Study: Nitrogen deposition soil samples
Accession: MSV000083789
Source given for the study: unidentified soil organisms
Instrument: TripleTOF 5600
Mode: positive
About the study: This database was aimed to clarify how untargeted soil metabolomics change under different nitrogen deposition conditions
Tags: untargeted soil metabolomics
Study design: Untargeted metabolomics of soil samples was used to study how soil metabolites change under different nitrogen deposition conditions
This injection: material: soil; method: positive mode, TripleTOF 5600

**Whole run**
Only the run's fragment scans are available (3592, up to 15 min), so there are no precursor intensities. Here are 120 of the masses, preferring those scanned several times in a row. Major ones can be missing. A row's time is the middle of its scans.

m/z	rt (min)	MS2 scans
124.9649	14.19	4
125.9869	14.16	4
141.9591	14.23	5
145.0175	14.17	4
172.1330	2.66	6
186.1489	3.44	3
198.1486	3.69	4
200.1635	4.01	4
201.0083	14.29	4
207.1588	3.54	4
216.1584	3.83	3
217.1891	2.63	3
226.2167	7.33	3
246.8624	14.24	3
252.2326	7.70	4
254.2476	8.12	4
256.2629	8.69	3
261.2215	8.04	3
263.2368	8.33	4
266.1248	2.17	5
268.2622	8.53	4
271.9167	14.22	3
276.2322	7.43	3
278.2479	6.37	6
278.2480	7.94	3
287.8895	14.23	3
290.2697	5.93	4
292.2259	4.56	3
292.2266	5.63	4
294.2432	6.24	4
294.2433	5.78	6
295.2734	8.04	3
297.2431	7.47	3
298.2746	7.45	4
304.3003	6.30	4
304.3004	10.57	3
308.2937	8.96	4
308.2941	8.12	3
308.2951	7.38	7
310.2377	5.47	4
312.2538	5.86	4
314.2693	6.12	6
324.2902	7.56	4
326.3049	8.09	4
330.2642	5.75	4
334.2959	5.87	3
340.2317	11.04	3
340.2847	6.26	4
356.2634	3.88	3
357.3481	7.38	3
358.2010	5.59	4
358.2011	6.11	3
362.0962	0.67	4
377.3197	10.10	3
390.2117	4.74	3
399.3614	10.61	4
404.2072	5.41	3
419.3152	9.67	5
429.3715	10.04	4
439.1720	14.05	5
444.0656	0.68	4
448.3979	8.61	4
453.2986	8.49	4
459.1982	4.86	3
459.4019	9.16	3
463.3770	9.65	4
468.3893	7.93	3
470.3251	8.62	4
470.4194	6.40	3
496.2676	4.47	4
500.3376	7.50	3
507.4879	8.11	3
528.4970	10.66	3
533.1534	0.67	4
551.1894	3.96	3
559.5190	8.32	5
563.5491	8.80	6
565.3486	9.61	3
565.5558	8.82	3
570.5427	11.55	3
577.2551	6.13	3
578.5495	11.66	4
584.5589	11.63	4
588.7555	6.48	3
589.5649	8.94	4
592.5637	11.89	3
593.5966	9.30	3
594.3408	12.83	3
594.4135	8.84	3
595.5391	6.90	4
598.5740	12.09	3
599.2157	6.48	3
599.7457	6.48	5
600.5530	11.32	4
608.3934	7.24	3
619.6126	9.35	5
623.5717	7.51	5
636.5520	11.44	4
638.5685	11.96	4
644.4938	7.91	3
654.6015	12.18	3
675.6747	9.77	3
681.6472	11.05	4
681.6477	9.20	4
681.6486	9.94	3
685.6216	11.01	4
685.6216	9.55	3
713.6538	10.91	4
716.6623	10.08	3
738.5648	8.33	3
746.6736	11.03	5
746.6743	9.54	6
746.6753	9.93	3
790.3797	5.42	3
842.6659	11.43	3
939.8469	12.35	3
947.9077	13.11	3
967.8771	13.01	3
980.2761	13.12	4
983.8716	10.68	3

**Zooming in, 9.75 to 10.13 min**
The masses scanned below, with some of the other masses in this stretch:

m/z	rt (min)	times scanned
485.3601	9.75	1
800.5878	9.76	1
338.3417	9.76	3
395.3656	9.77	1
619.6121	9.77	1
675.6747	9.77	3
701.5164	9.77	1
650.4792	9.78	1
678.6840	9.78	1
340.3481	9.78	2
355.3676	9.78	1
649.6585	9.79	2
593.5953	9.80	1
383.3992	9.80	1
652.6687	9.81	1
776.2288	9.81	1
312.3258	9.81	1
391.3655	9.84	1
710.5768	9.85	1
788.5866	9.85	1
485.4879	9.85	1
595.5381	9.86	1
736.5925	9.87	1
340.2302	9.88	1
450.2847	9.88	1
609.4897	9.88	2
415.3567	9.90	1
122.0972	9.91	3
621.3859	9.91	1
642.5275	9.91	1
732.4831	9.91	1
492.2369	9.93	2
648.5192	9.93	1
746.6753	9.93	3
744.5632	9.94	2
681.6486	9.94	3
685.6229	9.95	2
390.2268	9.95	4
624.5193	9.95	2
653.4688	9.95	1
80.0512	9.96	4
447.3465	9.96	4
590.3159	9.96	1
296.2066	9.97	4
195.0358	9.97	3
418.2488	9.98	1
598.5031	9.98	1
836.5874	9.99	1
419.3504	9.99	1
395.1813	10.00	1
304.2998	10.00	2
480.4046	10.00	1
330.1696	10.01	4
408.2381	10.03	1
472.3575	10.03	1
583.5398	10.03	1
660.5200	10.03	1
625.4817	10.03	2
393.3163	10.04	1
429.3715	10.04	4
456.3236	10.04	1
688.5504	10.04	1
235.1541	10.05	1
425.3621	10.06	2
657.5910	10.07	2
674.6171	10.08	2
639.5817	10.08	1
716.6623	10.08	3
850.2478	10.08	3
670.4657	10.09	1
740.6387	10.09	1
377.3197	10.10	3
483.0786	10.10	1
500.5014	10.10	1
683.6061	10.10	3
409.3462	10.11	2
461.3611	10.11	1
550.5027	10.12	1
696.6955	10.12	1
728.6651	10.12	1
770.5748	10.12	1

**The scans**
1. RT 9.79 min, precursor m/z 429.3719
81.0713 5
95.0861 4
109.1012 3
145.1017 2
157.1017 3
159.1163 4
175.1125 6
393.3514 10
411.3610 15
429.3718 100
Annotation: Tentatively CCC(CCC(C)C1CCC2C3C(=O)C=C4CC(O)CCC4(C)C3CCC12C)C(C)C or a related isomer (C29H48O2, [M+H]+). Likely class: Steroids and steroid derivatives.
Fragment ions:
  81.0713: C6H9+
  95.0861: C7H11+
  109.1012: C8H13+
  145.1017: C11H13+
  157.1017: C12H13+
  159.1163: C12H15+
  175.1125: C12H15O+
  393.3514: C29H45+
  411.3610: C29H47O+
  429.3718: C29H49O2+ precursor
Ranked candidates for C29H48O2 [M+H]+:
  CCC(CCC(C)C1CCC2C3C(=O)C=C4CC(O)CCC4(C)C3CCC12C)C(C)C, p=0.24
  6alpha-hydroxystigmast-4-en-3-one, CCC(CCC(C)C1CCC2C3CC(O)C4=CC(=O)CCC4(C)C3CCC12C)C(C)C, p=0.10
  CCC(CCC(C)C1CCC2C3C(C=O)=C4CC(O)CCC4(C)C3CCC12C)C(C)C, p=0.05
  not listed, p=0.61

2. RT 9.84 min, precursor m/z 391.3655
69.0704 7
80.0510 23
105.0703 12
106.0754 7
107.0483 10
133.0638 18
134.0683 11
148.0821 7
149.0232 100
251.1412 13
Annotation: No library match. Formula: undetermined. Small ions: 105.0703 C8H9+, 80.0510 C5H6N+, 69.0704 C5H9+.

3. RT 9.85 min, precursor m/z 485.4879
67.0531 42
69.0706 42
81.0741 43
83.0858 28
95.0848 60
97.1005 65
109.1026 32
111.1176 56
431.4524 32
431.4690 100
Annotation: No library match. Formula: undetermined. Small ions: 111.1176 C8H15+, 109.1026 C8H13+, 97.1005 C7H13+, 83.0858 C6H11+, 69.0706 C5H9+.

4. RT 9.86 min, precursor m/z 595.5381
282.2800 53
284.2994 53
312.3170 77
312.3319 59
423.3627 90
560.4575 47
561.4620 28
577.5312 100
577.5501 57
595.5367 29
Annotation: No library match. Formula: undetermined. Losses from the precursor: H2O to 577.5312.

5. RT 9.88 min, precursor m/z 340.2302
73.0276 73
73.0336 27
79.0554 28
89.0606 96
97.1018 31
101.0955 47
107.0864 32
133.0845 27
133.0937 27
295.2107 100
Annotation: Composition C15H34NO7+; not identified further.
Fragment ions:
  73.0276: C3H5O2+
  79.0554: C6H7+
  89.0606: C4H9O2+
  97.1018: C7H13+
  101.0955: C6H13O+
  107.0864: C8H11+
  133.0845: C6H13O3+
  295.2107: C14H31O6+

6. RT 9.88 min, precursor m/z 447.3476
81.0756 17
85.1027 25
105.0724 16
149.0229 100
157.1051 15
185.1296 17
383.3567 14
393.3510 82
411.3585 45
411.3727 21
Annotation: C28H47O4+; most likely C28H46O4 as [M+H]+. No structure assigned. Some main peaks are unassigned, so the spectrum may be mixed.

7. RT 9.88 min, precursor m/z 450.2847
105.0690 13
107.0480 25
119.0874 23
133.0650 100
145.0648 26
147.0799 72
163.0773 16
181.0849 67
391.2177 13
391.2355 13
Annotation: C25H40NO6+; most likely C25H36O6 as [M+NH4]+. No structure assigned. Likely class: Benzene and substituted derivatives.
Fragment ions:
  105.0690: C8H9+
  107.0480: C7H7O+
  133.0650: C9H9O+
  145.0648: C10H9O+
  147.0799: C10H11O+
  181.0849: C10H13O3+

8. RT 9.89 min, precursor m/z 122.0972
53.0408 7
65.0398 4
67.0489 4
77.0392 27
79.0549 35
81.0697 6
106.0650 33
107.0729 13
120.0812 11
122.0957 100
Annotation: C8H12N+; most likely C8H11N as [M+H]+. No structure assigned. Likely class: Pyridines and derivatives.
Fragment ions:
  65.0398: C5H5+
  77.0392: C6H5+
  79.0549: C6H7+
  81.0697: C6H9+
  106.0650: C7H8N+
  122.0957: C8H12N+ precursor
Ranked candidates for C8H11N [M+H]+:
  2,4,6-Trimethylpyridine, Cc1cc(C)nc(C)c1, p=0.28
  2,3,6-trimethylpyridine, Cc1ccc(C)c(C)n1, p=0.06
  2,3,5-Trimethylpyridine, Cc1cnc(C)c(C)c1, p=0.04
  not listed, p=0.62

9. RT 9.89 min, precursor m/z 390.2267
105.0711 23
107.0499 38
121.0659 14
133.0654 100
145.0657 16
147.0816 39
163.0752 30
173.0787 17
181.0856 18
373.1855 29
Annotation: Composition C22H32NO5+; not identified further.
Fragment ions:
  105.0711: C8H9+
  107.0499: C7H7O+
  121.0659: C8H9O+
  133.0654: C9H9O+
  145.0657: C10H9O+
  147.0816: C10H11O+
  163.0752: C10H11O2+
  181.0856: C10H13O3+

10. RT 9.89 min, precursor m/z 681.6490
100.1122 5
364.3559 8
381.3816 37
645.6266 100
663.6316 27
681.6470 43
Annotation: C42H85N2O4+; most likely C42H84N2O4 as [M+H]+. No structure assigned. Likely class: Fatty Acyls.
Fragment ions:
  100.1122: C6H14N+
  364.3559: C24H46NO+
  381.3816: C24H49N2O+
  645.6266: C42H81N2O2+
  681.6470: C42H85N2O4+ precursor
Ranked candidates for C42H84N2O4 [M+H]+:
  CCCCCCC(O)CCCCCCCCCCC(=O)NCCCCCCNC(=O)CCCCCCCCCCC(O)CCCCCC, p=0.46
  CCCCCCCCC(O)CCCCCCCCC(=O)NCCCCCCNC(=O)CCCCCCCCC(O)CCCCCCCC, p=0.05
  not listed, p=0.49

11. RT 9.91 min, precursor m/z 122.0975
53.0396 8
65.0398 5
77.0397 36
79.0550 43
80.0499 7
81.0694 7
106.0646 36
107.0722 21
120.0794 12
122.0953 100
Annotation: C8H12N+; most likely C8H11N as [M+H]+. No structure assigned. Likely class: Pyridines and derivatives.
Fragment ions:
  53.0396: C4H5+
  65.0398: C5H5+
  77.0397: C6H5+
  79.0550: C6H7+
  80.0499: C5H6N+
  81.0694: C6H9+
  106.0646: C7H8N+
  122.0953: C8H12N+ precursor
Ranked candidates for C8H11N [M+H]+:
  2,4,6-Trimethylpyridine, Cc1cc(C)nc(C)c1, p=0.28
  2,3,6-trimethylpyridine, Cc1ccc(C)c(C)n1, p=0.06
  2,3,5-Trimethylpyridine, Cc1cnc(C)c(C)c1, p=0.04
  not listed, p=0.62

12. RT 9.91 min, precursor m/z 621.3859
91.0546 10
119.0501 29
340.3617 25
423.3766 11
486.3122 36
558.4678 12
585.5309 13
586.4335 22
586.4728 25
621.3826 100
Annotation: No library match. Formula: undetermined. Small ions: 91.0546 C7H7+. Often a marker: 91.0546 (benzyl or tropylium); isomers are possible.

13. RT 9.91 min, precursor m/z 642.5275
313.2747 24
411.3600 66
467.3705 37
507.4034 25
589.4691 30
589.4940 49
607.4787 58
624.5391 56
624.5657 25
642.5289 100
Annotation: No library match. Formula: undetermined.

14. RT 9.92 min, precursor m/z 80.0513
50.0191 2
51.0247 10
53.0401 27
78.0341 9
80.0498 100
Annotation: Composition C5H6N+; not identified further. Likely class: Pyridines and derivatives.
Fragment ions:
  53.0401: C4H5+
  80.0498: C5H6N+ precursor

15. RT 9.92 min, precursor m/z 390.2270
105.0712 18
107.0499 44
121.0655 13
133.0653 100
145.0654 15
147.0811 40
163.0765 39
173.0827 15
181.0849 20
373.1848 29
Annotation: Composition C22H32NO5+; not identified further.
Fragment ions:
  105.0712: C8H9+
  107.0499: C7H7O+
  121.0655: C8H9O+
  133.0653: C9H9O+
  145.0654: C10H9O+
  147.0811: C10H11O+
  163.0765: C10H11O2+
  181.0849: C10H13O3+

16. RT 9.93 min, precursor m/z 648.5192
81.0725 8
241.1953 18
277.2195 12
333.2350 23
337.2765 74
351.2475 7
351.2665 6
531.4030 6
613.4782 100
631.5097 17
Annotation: Best ion formula, uncertain: C39H70NO6+.
Fragment ions:
  241.1953: C18H25+
  351.2665: C25H35O+
  531.4030: C33H55O5+
  613.4782: C39H65O5+

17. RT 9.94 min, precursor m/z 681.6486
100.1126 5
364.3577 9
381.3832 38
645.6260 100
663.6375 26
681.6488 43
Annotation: C42H85N2O4+; most likely C42H84N2O4 as [M+H]+. No structure assigned. Likely class: Fatty Acyls.
Fragment ions:
  100.1126: C6H14N+
  364.3577: C24H46NO+
  381.3832: C24H49N2O+
  645.6260: C42H81N2O2+
  663.6375: C42H83N2O3+
  681.6488: C42H85N2O4+ precursor
Ranked candidates for C42H84N2O4 [M+H]+:
  CCCCCCC(O)CCCCCCCCCCC(=O)NCCCCCCNC(=O)CCCCCCCCCCC(O)CCCCCC, p=0.46
  CCCCCCCCC(O)CCCCCCCCC(=O)NCCCCCCNC(=O)CCCCCCCCC(O)CCCCCCCC, p=0.05
  not listed, p=0.49

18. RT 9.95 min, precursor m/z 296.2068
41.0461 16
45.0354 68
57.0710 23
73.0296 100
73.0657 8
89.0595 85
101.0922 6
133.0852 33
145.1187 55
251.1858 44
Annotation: C13H30NO6+; most likely C13H26O6 as [M+NH4]+. No structure assigned.
Fragment ions:
  57.0710: C4H9+
  73.0296: C3H5O2+
  73.0657: C4H9O+
  89.0595: C4H9O2+
  133.0852: C6H13O3+
  251.1858: C12H27O5+
Ranked candidates for C13H26O6 [M+NH4]+:
  CCCCOCCOCCOCCOCCOC=O (in silico), p=0.22
  not listed, p=0.78

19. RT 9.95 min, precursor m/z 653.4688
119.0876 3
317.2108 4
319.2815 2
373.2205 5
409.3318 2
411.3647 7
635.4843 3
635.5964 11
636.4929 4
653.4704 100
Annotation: Best ion formula, uncertain: C39H66NaO6+. Another ion of the same compound would help confirm this.

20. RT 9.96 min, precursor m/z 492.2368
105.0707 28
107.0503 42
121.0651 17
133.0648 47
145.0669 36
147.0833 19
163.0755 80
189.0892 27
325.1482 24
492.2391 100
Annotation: Composition C29H34NO6+; not identified further.
Fragment ions:
  105.0707: C8H9+
  107.0503: C7H7O+
  121.0651: C8H9O+
  133.0648: C9H9O+
  163.0755: C10H11O2+
  492.2391: C29H34NO6+ precursor

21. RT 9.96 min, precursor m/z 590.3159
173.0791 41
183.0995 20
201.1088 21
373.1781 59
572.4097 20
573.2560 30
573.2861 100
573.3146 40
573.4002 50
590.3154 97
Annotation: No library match. Formula: undetermined.

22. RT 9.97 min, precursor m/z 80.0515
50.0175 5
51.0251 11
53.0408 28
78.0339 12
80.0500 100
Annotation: Composition C5H6N+; not identified further.

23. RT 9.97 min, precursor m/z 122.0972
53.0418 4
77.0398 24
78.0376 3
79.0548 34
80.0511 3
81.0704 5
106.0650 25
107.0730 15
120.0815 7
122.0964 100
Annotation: C8H12N+; most likely C8H11N as [M+H]+. No structure assigned. Likely class: Pyridines and derivatives.
Fragment ions:
  77.0398: C6H5+
  79.0548: C6H7+
  81.0704: C6H9+
  106.0650: C7H8N+
  122.0964: C8H12N+ precursor
Ranked candidates for C8H11N [M+H]+:
  2,4,6-Trimethylpyridine, Cc1cc(C)nc(C)c1, p=0.28
  2,3,6-trimethylpyridine, Cc1ccc(C)c(C)n1, p=0.06
  2,3,5-Trimethylpyridine, Cc1cnc(C)c(C)c1, p=0.04
  not listed, p=0.62

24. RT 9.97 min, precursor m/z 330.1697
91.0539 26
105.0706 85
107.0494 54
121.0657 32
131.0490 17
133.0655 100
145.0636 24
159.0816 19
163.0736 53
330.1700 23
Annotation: C19H20O4, [M+NH4]+: 2,2`-{Methylenebis[(4,1-phenylene)oxymethylene]}bis(oxirane) or an isomer (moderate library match). c1cc(OCC2CO2)ccc1Cc1ccc(OCC2CO2)cc1.
Fragment ions:
  91.0539: C7H7+
  107.0494: C7H7O+
  121.0657: C8H9O+
  133.0655: C9H9O+
  145.0636: C10H9O+
  159.0816: C11H11O+
  330.1700: C19H24NO4+ precursor

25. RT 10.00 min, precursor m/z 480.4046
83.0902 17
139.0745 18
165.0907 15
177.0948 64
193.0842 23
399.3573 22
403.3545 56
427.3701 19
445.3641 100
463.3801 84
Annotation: C29H54NO4+; most likely C29H50O4 as [M+NH4]+. No structure assigned.
Fragment ions:
  139.0745: C8H11O2+
  165.0907: C10H13O2+
  193.0842: C11H13O3+
  403.3545: C27H47O2+
  445.3641: C29H49O3+
  463.3801: C29H51O4+
Ranked candidates for C29H50O4 [M+NH4]+:
  CC1=C(CCC(C)(O)CCCC(C)CCCC(C)CCCC(C)C)C(=O)C2(C)OC2(C)C1=O, p=0.16
  Alpha-Tocospiro A, CC(=O)C1(O)C(C)=C(C)C(=O)C12CCC(C)(CCCC(C)CCCC(C)CCCC(C)C)O2, p=0.15
  CC1=C(C)C(=O)C2(CCC(C)(O)CCCC(C)CCCC(C)CCCC(C)C)OC2(C)C1=O, p=0.10
  CC1=C2CCC(C)(CCCC(C)CCCC(C)CCCC(C)C)OC23OC3(C)C(C)(O)C1=O, p=0.07
  CC(=O)C12OC(C)(CCCC(C)CCCC(C)CCCC(C)C)CCC1(O)C(=O)C(C)=C2C, p=0.05
  not listed, p=0.47

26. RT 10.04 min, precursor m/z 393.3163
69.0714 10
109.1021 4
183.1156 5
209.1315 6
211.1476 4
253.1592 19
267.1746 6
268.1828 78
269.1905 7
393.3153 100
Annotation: Tentatively Ergosta-4,6,8(14),22-tetraen-3-one, CC(C)C(C)C=CC(C)C1CCC2=C3C=CC4=CC(=O)CCC4(C)C3CCC21C (C28H40O, [M+H]+).
Fragment ions:
  69.0714: C5H9+
  109.1021: C8H13+
  183.1156: C14H15+
  209.1315: C16H17+
  211.1476: C16H19+
  253.1592: C18H21O+
  267.1746: C19H23O+
  269.1905: C19H25O+
  393.3153: C28H41O+ precursor
Ranked candidates for C28H40O [M+H]+:
  Ergosta-4,6,8(14),22-tetraen-3-one, CC(C)C(C)C=CC(C)C1CCC2=C3C=CC4=CC(=O)CCC4(C)C3CCC21C, p=0.66
  not listed, p=0.34

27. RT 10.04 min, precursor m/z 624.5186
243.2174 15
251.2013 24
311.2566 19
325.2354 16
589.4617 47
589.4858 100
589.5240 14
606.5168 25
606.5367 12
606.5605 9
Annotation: Best ion formula, uncertain: C37H70NO6+.
Fragment ions:
  251.2013: C16H27O2+
  311.2566: C19H35O3+
  325.2354: C19H33O4+
  589.4858: C37H65O5+

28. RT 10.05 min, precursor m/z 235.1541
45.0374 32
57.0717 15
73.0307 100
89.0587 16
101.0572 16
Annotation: Best ion formula, uncertain: C11H23O5+. Another ion of the same compound would help confirm this. Some main peaks are unassigned, so the spectrum may be mixed.

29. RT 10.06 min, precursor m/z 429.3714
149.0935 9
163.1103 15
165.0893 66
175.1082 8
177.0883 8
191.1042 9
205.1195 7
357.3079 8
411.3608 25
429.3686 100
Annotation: Composition C29H49O2+; not identified further.

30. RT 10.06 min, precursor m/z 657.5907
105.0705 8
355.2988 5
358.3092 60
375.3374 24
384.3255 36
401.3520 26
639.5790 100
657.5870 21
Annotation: C42H77N2O3+; most likely C42H76N2O3 as [M+H]+. No structure assigned. Likely class: Fatty Acyls.
Fragment ions:
  105.0705: C8H9+
  358.3092: C24H40NO+
  375.3374: C24H43N2O+
  384.3255: C26H42NO+
  401.3520: C26H45N2O+
  639.5790: C42H75N2O2+
  657.5870: C42H77N2O3+ precursor

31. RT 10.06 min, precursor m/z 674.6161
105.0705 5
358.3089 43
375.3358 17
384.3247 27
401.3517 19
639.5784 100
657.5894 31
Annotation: Elutes with scan 30, and the two masses fit one molecule, C42H76N2O3, as [M+H]+ there and [M+NH4]+ here. Going by this scan only: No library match. Formula candidates: C42H80N3O3+ 0.37. Losses from the precursor: NH3 to 657.5894, H2O + NH3 to 639.5784.

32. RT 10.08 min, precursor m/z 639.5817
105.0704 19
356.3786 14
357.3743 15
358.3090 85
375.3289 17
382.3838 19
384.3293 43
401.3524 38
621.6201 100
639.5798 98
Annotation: Elutes with scan 30, and the two masses fit one molecule, C42H76N2O3, as [M+H]+ there and [M+H-H2O]+ here. The ion is then C42H75N2O2+.
Fragment ions:
  105.0704: C8H9+
  357.3743: C23H49O2+
  358.3090: C24H40NO+
  375.3289: C25H43O2+
  384.3293: C26H42NO+
  401.3524: C26H45N2O+
  639.5798: C42H75N2O2+ precursor

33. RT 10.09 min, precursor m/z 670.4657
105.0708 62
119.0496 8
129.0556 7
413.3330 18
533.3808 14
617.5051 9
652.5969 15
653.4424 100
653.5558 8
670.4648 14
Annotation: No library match. Formula: undetermined. Losses from the precursor: NH3 to 653.4424. Small ions: 105.0708 C8H9+.

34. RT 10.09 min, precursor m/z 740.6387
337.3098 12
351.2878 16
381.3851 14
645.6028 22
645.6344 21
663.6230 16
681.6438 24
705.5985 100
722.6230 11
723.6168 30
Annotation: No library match. Formula: undetermined. Losses from the precursor: NH3 to 723.6168, H2O + NH3 to 705.5985.

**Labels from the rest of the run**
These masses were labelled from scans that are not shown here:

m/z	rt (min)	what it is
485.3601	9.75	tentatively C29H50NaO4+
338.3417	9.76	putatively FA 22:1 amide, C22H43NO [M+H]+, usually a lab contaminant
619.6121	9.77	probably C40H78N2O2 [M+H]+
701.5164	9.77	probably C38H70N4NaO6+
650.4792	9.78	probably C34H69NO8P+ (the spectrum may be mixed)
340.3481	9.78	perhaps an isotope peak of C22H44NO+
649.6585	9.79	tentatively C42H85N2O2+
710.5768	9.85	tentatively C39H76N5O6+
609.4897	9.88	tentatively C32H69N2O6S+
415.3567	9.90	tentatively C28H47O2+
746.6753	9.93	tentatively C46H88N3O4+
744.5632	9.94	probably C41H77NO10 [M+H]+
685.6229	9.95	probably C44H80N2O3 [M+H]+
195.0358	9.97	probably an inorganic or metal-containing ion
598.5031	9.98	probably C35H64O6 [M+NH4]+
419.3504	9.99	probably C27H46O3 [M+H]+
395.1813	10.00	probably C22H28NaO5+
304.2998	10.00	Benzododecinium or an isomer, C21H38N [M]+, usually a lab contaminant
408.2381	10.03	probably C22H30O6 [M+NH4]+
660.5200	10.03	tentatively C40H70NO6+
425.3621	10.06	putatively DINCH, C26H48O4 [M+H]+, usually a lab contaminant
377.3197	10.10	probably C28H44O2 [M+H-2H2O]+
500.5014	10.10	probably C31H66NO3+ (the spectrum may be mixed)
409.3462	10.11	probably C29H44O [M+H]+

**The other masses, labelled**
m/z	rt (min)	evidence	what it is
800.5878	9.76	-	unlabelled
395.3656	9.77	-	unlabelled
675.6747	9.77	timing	probably [2M+H]+ of the molecule that gives 338.3417 (putatively FA 22:1 amide), usually a lab contaminant
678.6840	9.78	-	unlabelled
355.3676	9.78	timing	probably [M+NH4]+ of the molecule that gives 338.3417 (putatively FA 22:1 amide), usually a lab contaminant
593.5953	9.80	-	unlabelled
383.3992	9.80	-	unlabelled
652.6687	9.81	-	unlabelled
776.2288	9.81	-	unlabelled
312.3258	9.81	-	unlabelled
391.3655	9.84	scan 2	unlabelled
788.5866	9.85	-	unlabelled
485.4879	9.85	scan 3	unlabelled
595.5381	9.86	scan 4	unlabelled
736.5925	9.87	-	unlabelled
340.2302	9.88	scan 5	C15H34NO7+
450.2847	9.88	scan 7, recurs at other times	probably C25H36O6 [M+NH4]+ (perhaps background, or a peak's tail)
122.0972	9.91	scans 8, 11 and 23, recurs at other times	probably C8H11N [M+H]+ (perhaps background, or a peak's tail)
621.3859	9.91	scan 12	unlabelled
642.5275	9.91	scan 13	unlabelled
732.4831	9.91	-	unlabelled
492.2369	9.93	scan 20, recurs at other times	C29H34NO6+ (perhaps background, or a peak's tail)
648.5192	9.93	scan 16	tentatively C39H70NO6+
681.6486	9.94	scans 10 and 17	probably C42H84N2O4 [M+H]+
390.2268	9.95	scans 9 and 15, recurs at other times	C22H32NO5+ (perhaps background, or a peak's tail)
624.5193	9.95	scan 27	tentatively C37H70NO6+
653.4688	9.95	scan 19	tentatively C39H66NaO6+
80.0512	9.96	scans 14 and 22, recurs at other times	C5H6N+ (perhaps background, or a peak's tail)
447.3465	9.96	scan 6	probably C28H46O4 [M+H]+ (the spectrum may be mixed)
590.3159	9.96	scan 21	unlabelled
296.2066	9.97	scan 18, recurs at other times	probably C13H26O6 [M+NH4]+ (perhaps background, or a peak's tail)
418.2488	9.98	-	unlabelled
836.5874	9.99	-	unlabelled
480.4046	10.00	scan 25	probably C29H50O4 [M+NH4]+
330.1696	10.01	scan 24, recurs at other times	tentatively 2,2`-{Methylenebis[(4,1-phenylene)oxymethylene]}bis(oxirane) or an isomer, C19H20O4 [M+NH4]+, usually a lab contaminant (perhaps background, or a peak's tail)
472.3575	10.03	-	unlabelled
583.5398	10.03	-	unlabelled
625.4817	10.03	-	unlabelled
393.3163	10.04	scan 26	tentatively Ergosta-4,6,8(14),22-tetraen-3-one, C28H40O [M+H]+
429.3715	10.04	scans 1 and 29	tentatively CCC(CCC(C)C1CCC2C3C(=O)C=C4CC(O)CCC4(C)C3CCC12C)C(C)C or an isomer, C29H48O2 [M+H]+
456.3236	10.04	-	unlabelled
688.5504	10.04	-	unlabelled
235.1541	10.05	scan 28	tentatively C11H23O5+ (the spectrum may be mixed)
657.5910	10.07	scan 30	probably C42H76N2O3 [M+H]+
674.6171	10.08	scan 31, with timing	probably [M+NH4]+ of the molecule that gives 657.5910 (C42H76N2O3)
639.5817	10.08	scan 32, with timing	probably [M+H-H2O]+ of the molecule that gives 657.5910 (C42H76N2O3)
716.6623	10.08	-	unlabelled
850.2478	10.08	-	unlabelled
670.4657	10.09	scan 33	unlabelled
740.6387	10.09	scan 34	unlabelled
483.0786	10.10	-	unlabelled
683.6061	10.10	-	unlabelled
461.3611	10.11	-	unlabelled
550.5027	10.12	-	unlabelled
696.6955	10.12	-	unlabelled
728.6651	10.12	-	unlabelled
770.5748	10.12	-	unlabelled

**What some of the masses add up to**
- At 9.76 min, 3 masses probably come from one molecule, putatively FA 22:1 amide (C22H43NO), usually a lab contaminant: 338.3417 [M+H]+, 355.3676 [M+NH4]+ and 675.6747 [2M+H]+.
- At 10.07 min, 3 masses probably come from one molecule, C42H76N2O3: 657.5910 [M+H]+, 674.6171 [M+NH4]+ and 639.5817 [M+H-H2O]+.